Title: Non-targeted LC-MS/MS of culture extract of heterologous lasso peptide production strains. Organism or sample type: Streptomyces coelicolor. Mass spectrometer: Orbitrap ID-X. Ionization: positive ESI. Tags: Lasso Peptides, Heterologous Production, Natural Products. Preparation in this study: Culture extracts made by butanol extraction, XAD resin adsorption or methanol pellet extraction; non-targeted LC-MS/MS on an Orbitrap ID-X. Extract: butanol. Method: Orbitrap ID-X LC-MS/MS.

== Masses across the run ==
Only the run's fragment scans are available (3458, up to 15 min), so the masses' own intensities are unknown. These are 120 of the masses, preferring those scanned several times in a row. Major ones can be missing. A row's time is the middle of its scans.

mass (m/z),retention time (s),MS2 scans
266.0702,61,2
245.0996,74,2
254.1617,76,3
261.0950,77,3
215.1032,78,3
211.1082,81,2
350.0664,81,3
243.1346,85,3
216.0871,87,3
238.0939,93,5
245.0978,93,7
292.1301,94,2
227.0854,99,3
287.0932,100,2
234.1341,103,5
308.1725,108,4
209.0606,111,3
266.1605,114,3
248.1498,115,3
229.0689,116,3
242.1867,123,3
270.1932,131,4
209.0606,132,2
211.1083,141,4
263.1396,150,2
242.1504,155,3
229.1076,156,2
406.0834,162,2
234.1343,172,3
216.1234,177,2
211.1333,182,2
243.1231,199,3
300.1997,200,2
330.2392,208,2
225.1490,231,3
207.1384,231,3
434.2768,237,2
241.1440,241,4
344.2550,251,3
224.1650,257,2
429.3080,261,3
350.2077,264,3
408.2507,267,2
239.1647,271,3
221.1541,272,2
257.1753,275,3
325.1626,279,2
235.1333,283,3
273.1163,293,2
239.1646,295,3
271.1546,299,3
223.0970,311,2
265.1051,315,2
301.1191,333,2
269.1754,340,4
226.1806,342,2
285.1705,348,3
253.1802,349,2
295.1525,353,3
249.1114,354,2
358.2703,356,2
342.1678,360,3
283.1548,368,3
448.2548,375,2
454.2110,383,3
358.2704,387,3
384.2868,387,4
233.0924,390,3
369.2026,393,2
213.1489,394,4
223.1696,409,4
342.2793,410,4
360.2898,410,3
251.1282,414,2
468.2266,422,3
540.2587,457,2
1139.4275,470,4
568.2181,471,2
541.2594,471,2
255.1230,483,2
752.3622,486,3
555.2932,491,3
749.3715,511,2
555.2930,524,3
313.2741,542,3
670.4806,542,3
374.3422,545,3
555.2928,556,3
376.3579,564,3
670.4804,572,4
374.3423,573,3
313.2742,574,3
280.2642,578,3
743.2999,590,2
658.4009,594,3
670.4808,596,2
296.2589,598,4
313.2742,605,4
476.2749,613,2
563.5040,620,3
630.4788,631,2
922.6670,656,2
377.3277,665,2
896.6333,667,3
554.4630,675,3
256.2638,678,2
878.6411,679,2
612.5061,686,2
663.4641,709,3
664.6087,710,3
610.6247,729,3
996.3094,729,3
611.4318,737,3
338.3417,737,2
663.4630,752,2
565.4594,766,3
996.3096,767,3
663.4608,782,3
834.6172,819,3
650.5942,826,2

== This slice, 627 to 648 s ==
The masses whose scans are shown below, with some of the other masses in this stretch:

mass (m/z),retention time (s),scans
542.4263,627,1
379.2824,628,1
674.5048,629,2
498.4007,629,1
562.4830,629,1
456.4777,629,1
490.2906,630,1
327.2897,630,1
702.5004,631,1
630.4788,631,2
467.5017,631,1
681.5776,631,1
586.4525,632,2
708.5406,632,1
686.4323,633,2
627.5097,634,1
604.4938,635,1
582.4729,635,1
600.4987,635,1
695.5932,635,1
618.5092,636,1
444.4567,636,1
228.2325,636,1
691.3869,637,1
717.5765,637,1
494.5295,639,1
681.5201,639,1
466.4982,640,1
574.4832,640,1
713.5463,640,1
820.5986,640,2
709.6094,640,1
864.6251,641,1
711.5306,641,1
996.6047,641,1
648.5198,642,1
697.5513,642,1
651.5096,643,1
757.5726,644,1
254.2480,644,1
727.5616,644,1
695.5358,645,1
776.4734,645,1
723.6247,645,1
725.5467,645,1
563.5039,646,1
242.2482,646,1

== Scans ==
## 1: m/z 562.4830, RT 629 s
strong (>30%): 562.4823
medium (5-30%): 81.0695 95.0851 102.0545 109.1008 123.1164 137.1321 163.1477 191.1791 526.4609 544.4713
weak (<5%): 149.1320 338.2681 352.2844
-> C35H64NO4+; most likely C35H63NO4 as [M+H]+. No structure assigned. (p = 0.93).
Peak formulas, by exact mass: 562.4823 C35H64NO4+ (precursor) | 544.4713 C35H62NO3+ loss of H2O | 526.4609 C35H60NO2+ loss of 2 H2O | 352.2844 C21H38NO3+ | 338.2681 C20H36NO3+ | 191.1791 C14H23+ | 163.1477 C12H19+ | 149.1320 C11H17+ | 137.1321 C10H17+ | 123.1164 C9H15+ | 109.1008 C8H13+ | 102.0545 C4H8NO2+ | 95.0851 C7H11+ | 81.0695 C6H9+
Chance of each structure for C35H63NO4 [M+H]+: 35-aminobacteriohopane-31,32,33,34-tetrol, CC(CC(O)C(O)C(O)C(O)CN)C1CCC2(C)C1CCC1(C)C2CCC2C3(C)CCCC(C)(C)C3CCC21C (16%) | CC(C(O)C(O)C(O)C(O)CN)C1CCC2(C)C1CCC1(C)C2CCC2C3(C)CCC(C)C(C)(C)C3CCC21C (in silico) (5%) | other (79%)

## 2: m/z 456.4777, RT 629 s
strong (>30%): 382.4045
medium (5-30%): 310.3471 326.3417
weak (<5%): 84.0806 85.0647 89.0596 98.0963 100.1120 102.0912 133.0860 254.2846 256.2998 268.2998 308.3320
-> C29H62NO2+; most likely C29H61NO2 as [M+H]+. No structure assigned. (p = 0.79). Likely class: Organooxygen compounds.
Peak formulas, by exact mass: 382.4045 C25H52NO+ loss of C4H10O | 326.3417 C21H44NO+ | 310.3471 C21H44N+ | 102.0912 C5H12NO+

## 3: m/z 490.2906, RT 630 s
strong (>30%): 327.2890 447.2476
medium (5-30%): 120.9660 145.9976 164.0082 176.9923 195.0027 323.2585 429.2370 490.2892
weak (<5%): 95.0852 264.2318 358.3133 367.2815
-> Tentatively the lipid LPE 17:0 (C22H46NO7P, [M+Na]+). (p = 0.96).
Peak formulas, by exact mass: 490.2892 C22H46NNaO7P+ (precursor) | 447.2476 C20H41NaO7P+ loss of C2H5N | 429.2370 C20H39NaO6P+ loss of C2H7NO | 367.2815 C20H40NaO4+ | 327.2890 C20H39O3+ | 323.2585 C20H35O3+ | 195.0027 C3H9NaO6P+ | 176.9923 C3H7NaO5P+ | 164.0082 C2H8NNaO4P+ | 145.9976 C2H6NNaO3P+

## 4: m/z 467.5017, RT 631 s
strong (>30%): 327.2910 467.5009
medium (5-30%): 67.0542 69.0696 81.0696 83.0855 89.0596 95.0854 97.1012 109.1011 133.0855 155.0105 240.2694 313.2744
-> By mass alone: 109.1011 C8H13+, 97.1012 C7H13+, 95.0854 C7H11+, 89.0596 C4H9O2+, 83.0855 C6H11+, 81.0696 C6H9+, 69.0696 C5H9+, 67.0542 C5H7+. Commonly read as 89.0596 (polyethylene glycol unit), though other structures fit.

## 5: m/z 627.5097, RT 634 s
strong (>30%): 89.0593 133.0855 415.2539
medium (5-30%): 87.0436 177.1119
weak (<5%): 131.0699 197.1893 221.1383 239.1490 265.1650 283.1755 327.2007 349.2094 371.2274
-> By mass alone: 89.0593 C4H9O2+, 87.0436 C4H7O2+. Commonly read as 89.0593 (polyethylene glycol unit), though other structures fit.

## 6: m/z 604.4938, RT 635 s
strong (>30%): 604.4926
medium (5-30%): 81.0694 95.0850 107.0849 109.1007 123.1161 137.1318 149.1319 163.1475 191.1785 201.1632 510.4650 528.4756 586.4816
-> Composition C37H66NO5+; not identified further. (p = 0.91).
Peak formulas, by exact mass: 604.4926 C37H66NO5+ (precursor) | 586.4816 C37H64NO4+ loss of H2O | 528.4756 C35H62NO2+ loss of C2H4O3 | 510.4650 C35H60NO+ loss of C2H6O4 | 201.1632 C15H21+ | 191.1785 C14H23+ | 163.1475 C12H19+ | 149.1319 C11H17+ | 137.1318 C10H17+ | 123.1161 C9H15+ | 109.1007 C8H13+ | 107.0849 C8H11+ | 95.0850 C7H11+ | 81.0694 C6H9+

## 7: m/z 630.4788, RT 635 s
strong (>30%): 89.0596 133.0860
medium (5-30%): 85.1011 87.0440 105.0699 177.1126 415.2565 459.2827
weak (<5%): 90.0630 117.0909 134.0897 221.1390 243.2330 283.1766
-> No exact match. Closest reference: Polidocanol, CCCCCCCCCCCCOCCOCCOCCOCCOCCOCCOCCOCCOCCO ([M+NH4]+ 600.4681), shifted by +30.0106 (+CH2O). Ion C31H68NO11+, neutral C31H64O11. The formula is firmer than the structure.
Peak formulas, by exact mass: 221.1390 C10H21O5+ | 177.1126 C8H17O4+ | 133.0860 C6H13O3+ | 117.0909 C6H13O2+ | 89.0596 C4H9O2+ | 87.0440 C4H7O2+ | 85.1011 C6H13+

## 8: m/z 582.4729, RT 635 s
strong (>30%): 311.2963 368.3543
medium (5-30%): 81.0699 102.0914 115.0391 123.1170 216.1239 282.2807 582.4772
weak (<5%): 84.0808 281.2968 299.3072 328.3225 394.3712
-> By mass alone: 123.1170 C9H15+, 115.0391 C5H7O3+, 102.0914 C5H12NO+, 81.0699 C6H9+.

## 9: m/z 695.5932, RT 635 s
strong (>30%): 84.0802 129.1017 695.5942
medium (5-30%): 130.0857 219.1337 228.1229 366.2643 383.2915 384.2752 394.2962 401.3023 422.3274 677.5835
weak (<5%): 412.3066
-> By mass alone: 84.0802 C5H10N+. Commonly read as 84.0802 (lysine or pipecolate immonium), though other structures fit. Candidate ion formulas, none certain: C41H79N2O6+, score 0.50.

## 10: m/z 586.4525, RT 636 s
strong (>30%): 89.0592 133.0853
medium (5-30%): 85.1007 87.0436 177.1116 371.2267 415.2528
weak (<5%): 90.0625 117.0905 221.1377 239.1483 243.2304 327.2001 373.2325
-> [M+NH4]+ of C29H60O10; a weak lead is CCCCCCCCCCCOCCOCCOCCOCCOCCOCCOCCOCCOCCO or something close to it. (p = 0.70). Likely class: Organooxygen compounds.
Peak formulas, by exact mass: 415.2528 C18H39O10+ | 371.2267 C16H35O9+ | 177.1116 C8H17O4+ | 133.0853 C6H13O3+ | 89.0592 C4H9O2+ | 87.0436 C4H7O2+ | 85.1007 C6H13+

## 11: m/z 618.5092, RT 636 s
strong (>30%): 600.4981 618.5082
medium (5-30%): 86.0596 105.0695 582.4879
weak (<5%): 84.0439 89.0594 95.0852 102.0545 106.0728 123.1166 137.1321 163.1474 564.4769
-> C38H68NO5+; most likely C38H67NO5 as [M+H]+. No structure assigned. (p = 0.97). Likely class: Prenol lipids.
Peak formulas, by exact mass: 618.5082 C38H68NO5+ (precursor) | 600.4981 C38H66NO4+ loss of H2O | 582.4879 C38H64NO3+ loss of 2 H2O | 105.0695 C8H9+ | 95.0852 C7H11+ | 86.0596 C4H8NO+

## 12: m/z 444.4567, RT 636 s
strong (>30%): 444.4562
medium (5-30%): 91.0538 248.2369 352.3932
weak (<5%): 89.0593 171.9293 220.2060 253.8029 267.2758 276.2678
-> Composition C31H58N+; not identified further. (p = 0.99). Likely class: Benzene and substituted derivatives.
Peak formulas, by exact mass: 444.4562 C31H58N+ (precursor) | 352.3932 C24H50N+ loss of C7H8 | 276.2678 C19H34N+ | 248.2369 C17H30N+ | 220.2060 C15H26N+ | 91.0538 C7H7+

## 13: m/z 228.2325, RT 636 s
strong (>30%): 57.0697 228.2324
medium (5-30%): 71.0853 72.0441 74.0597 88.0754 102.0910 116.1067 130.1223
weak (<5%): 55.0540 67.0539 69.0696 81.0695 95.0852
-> Tetradecanamide, CCCCCCCCCCCCCC(N)=O or a close isomer (C14H29NO, [M+H]+). (p = 0.91). Likely class: Fatty Acyls.
Peak formulas, by exact mass: 228.2324 C14H30NO+ (precursor) | 130.1223 C7H16NO+ loss of C7H14 | 116.1067 C6H14NO+ | 102.0910 C5H12NO+ | 95.0852 C7H11+ | 88.0754 C4H10NO+ | 81.0695 C6H9+ | 74.0597 C3H8NO+ | 72.0441 C3H6NO+ | 71.0853 C5H11+ | 69.0696 C5H9+ | 67.0539 C5H7+ | 57.0697 C4H9+ | 55.0540 C4H7+

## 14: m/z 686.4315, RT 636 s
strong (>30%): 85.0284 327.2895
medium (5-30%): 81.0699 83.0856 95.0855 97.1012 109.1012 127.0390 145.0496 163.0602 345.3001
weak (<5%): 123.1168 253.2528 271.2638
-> Best ion formula, uncertain: C32H64NO14+.
Peak formulas, by exact mass: 345.3001 C20H41O4+ | 327.2895 C20H39O3+ | 271.2638 C17H35O2+ | 253.2528 C17H33O+ | 163.0602 C6H11O5+ | 145.0496 C6H9O4+ | 127.0390 C6H7O3+ | 123.1168 C9H15+ | 109.1012 C8H13+ | 97.1012 C7H13+ | 95.0855 C7H11+ | 85.0284 C4H5O2+ | 83.0856 C6H11+ | 81.0699 C6H9+

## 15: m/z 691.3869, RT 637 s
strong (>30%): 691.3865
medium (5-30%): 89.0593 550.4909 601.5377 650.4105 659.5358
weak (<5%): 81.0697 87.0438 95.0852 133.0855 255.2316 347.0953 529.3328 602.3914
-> Composition C32H60NaO14+; not identified further. This ion alone may not settle the call.

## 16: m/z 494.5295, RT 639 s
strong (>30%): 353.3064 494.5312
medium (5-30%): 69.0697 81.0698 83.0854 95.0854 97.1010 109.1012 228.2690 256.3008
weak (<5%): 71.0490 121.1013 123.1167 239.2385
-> By mass alone: 123.1167 C9H15+, 109.1012 C8H13+, 97.1010 C7H13+, 95.0854 C7H11+, 83.0854 C6H11+, 81.0698 C6H9+, 69.0697 C5H9+.

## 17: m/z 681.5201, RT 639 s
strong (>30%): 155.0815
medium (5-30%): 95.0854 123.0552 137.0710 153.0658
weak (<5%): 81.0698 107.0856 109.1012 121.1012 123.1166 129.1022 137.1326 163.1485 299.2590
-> By mass alone: 155.0815 C7H11N2O2+, 153.0658 C7H9N2O2+, 137.0710 C7H9N2O+, 123.0552 C6H7N2O+, 95.0854 C7H11+. Candidate ion formulas, none certain: C42H69N2O5+, score 0.45; C35H74N2O8P+, score 0.08.

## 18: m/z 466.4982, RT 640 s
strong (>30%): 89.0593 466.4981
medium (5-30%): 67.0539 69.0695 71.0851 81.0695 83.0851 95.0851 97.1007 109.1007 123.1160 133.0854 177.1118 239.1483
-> Best ion formula, uncertain: C31H64NO+. (p = 0.51).
Peak formulas, by exact mass: 466.4981 C31H64NO+ (precursor) | 123.1160 C9H15+ | 109.1007 C8H13+ | 97.1007 C7H13+ | 95.0851 C7H11+ | 83.0851 C6H11+ | 81.0695 C6H9+ | 71.0851 C5H11+ | 69.0695 C5H9+ | 67.0539 C5H7+

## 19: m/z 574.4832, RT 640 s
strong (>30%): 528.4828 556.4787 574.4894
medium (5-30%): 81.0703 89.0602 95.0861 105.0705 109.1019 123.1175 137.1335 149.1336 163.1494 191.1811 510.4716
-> By mass alone: 105.0705 C8H9+, 95.0861 C7H11+, 89.0602 C4H9O2+, 81.0703 C6H9+. Commonly read as 89.0602 (polyethylene glycol unit), though other structures fit.

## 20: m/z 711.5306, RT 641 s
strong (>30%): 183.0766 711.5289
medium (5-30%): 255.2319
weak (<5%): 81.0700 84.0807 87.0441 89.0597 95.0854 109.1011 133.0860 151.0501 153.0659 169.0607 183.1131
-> By mass alone: 169.0607 C7H9N2O3+, 153.0659 C7H9N2O2+, 95.0854 C7H11+, 89.0597 C4H9O2+, 87.0441 C4H7O2+, 84.0807 C5H10N+, 81.0700 C6H9+.

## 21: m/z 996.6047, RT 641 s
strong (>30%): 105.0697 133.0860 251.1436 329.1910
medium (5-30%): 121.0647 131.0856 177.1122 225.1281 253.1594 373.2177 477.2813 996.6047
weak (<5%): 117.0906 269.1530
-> By mass alone: 133.0860 C6H13O3+, 131.0856 C10H11+, 121.0647 C8H9O+, 105.0697 C8H9+. Commonly read as 133.0860 (polyethylene glycol unit), though other structures fit.

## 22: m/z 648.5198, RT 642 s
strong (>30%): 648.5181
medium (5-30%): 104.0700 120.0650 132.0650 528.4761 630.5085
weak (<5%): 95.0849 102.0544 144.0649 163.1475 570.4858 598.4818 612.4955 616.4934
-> Best ion formula, uncertain: C39H70NO6+. (p = 0.84).
Peak formulas, by exact mass: 648.5181 C39H70NO6+ (precursor) | 630.5085 C39H68NO5+ loss of H2O | 616.4934 C38H66NO5+ loss of CH4O | 598.4818 C38H64NO4+ | 528.4761 C35H62NO2+ | 163.1475 C12H19+ | 144.0649 C6H10NO3+ | 132.0650 C5H10NO3+ | 120.0650 C4H10NO3+ | 104.0700 C4H10NO2+ | 102.0544 C4H8NO2+ | 95.0849 C7H11+

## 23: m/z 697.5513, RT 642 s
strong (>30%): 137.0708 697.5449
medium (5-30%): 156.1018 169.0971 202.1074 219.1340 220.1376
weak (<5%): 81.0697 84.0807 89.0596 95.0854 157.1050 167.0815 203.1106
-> By mass alone: 169.0971 C8H13N2O2+, 167.0815 C8H11N2O2+, 156.1018 C8H14NO2+, 137.0708 C7H9N2O+, 95.0854 C7H11+, 89.0596 C4H9O2+, 84.0807 C5H10N+, 81.0697 C6H9+.

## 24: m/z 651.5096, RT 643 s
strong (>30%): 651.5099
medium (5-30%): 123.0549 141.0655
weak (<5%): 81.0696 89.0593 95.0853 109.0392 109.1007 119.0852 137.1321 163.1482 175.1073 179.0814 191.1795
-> By mass alone: 163.1482 C12H19+, 141.0655 C6H9N2O2+, 137.1321 C10H17+, 119.0852 C9H11+, 109.1007 C8H13+, 109.0392 C5H5N2O+, 95.0853 C7H11+, 89.0593 C4H9O2+, 81.0696 C6H9+. Candidate ion formulas, none certain: C41H67N2O4+, score 0.13.

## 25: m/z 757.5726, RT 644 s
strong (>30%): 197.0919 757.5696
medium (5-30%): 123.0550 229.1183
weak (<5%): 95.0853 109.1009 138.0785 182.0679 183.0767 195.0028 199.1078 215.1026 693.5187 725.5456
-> By mass alone: 123.0550 C6H7N2O+. Candidate ion formulas, none certain: C45H77N2O7+, score 0.15.

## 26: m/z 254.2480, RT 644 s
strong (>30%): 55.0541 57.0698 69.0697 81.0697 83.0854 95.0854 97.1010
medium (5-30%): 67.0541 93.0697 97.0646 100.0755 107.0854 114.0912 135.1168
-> Tentatively the lipid FA 16:1 amide (C16H31NO, [M+H]+). (p = 0.66).
Peak formulas, by exact mass: 135.1168 C10H15+ | 114.0912 C6H12NO+ | 107.0854 C8H11+ | 100.0755 C5H10NO+ | 97.1010 C7H13+ | 97.0646 C6H9O+ | 95.0854 C7H11+ | 93.0697 C7H9+ | 83.0854 C6H11+ | 81.0697 C6H9+ | 69.0697 C5H9+ | 67.0541 C5H7+ | 57.0698 C4H9+ | 55.0541 C4H7+

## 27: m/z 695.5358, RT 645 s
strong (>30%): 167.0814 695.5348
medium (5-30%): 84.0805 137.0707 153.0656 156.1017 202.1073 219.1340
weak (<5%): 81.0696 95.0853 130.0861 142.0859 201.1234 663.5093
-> By mass alone: 167.0814 C8H11N2O2+, 156.1017 C8H14NO2+, 153.0656 C7H9N2O2+, 137.0707 C7H9N2O+, 95.0853 C7H11+, 84.0805 C5H10N+, 81.0696 C6H9+. Candidate ion formulas, none certain: C43H71N2O5+, score 0.42; C36H76N2O8P+, score 0.08.

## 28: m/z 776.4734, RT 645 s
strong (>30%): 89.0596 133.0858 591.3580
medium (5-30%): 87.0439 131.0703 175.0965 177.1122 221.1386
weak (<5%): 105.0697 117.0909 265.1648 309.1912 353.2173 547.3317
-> By mass alone: 133.0858 C6H13O3+, 131.0703 C6H11O3+, 89.0596 C4H9O2+, 87.0439 C4H7O2+. Commonly read as 133.0858 (polyethylene glycol unit), 89.0596 (polyethylene glycol unit), though other structures fit.

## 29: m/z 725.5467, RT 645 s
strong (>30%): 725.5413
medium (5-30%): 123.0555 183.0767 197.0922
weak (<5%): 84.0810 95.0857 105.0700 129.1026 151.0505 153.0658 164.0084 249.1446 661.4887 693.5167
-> By mass alone: 153.0658 C7H9N2O2+, 129.1026 C6H13N2O+, 123.0555 C6H7N2O+, 105.0700 C8H9+, 95.0857 C7H11+, 84.0810 C5H10N+.

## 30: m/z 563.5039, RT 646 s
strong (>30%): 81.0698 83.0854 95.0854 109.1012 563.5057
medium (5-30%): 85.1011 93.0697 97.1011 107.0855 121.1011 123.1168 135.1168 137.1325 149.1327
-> C36H67O4+; most likely C36H68O5 as [M+H-H2O]+. No structure assigned. (p = 0.93). Likely class: Glycerolipids.
Peak formulas, by exact mass: 563.5057 C36H67O4+ (precursor) | 149.1327 C11H17+ | 137.1325 C10H17+ | 135.1168 C10H15+ | 123.1168 C9H15+ | 121.1011 C9H13+ | 109.1012 C8H13+ | 107.0855 C8H11+ | 97.1011 C7H13+ | 95.0854 C7H11+ | 93.0697 C7H9+ | 85.1011 C6H13+ | 83.0854 C6H11+ | 81.0698 C6H9+

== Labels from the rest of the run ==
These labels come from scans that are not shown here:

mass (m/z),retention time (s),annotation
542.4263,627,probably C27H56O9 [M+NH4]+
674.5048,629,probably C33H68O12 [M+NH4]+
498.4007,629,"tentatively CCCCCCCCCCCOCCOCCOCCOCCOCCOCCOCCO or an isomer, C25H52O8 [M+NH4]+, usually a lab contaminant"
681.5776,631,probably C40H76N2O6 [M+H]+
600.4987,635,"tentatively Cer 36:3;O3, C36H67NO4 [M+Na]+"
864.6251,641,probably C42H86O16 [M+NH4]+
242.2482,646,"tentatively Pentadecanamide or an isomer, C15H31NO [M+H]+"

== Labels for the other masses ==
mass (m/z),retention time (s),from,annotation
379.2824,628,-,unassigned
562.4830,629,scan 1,probably C35H63NO4 [M+H]+
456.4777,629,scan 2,probably C29H61NO2 [M+H]+
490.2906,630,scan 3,"tentatively LPE 17:0, C22H46NO7P [M+Na]+"
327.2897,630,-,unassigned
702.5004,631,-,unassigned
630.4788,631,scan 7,probably C31H64O11 [M+NH4]+
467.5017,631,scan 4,unassigned
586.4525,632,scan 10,"tentatively CCCCCCCCCCCOCCOCCOCCOCCOCCOCCOCCOCCOCCO or an isomer, C29H60O10 [M+NH4]+, usually a lab contaminant"
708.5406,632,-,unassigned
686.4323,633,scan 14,tentatively C32H64NO14+
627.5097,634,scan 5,unassigned
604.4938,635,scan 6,C37H66NO5+
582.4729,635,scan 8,unassigned
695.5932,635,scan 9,unassigned
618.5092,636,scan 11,probably C38H67NO5 [M+H]+
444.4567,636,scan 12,C31H58N+
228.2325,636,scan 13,"Tetradecanamide or an isomer, C14H29NO [M+H]+, usually a lab contaminant"
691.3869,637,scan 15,probably C32H60NaO14+
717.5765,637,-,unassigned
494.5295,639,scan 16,unassigned
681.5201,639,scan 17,unassigned
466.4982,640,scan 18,tentatively C31H64NO+
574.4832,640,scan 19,unassigned
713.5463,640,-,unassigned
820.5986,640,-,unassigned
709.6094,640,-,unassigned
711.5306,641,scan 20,unassigned
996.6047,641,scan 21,unassigned
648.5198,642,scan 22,tentatively C39H70NO6+
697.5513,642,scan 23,unassigned
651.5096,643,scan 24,unassigned
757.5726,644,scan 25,unassigned
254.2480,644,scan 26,"tentatively FA 16:1 amide, C16H31NO [M+H]+, usually a lab contaminant"
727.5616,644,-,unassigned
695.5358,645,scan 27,unassigned
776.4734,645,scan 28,unassigned
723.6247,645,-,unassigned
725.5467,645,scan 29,unassigned
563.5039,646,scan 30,probably C36H68O5 [M+H-H2O]+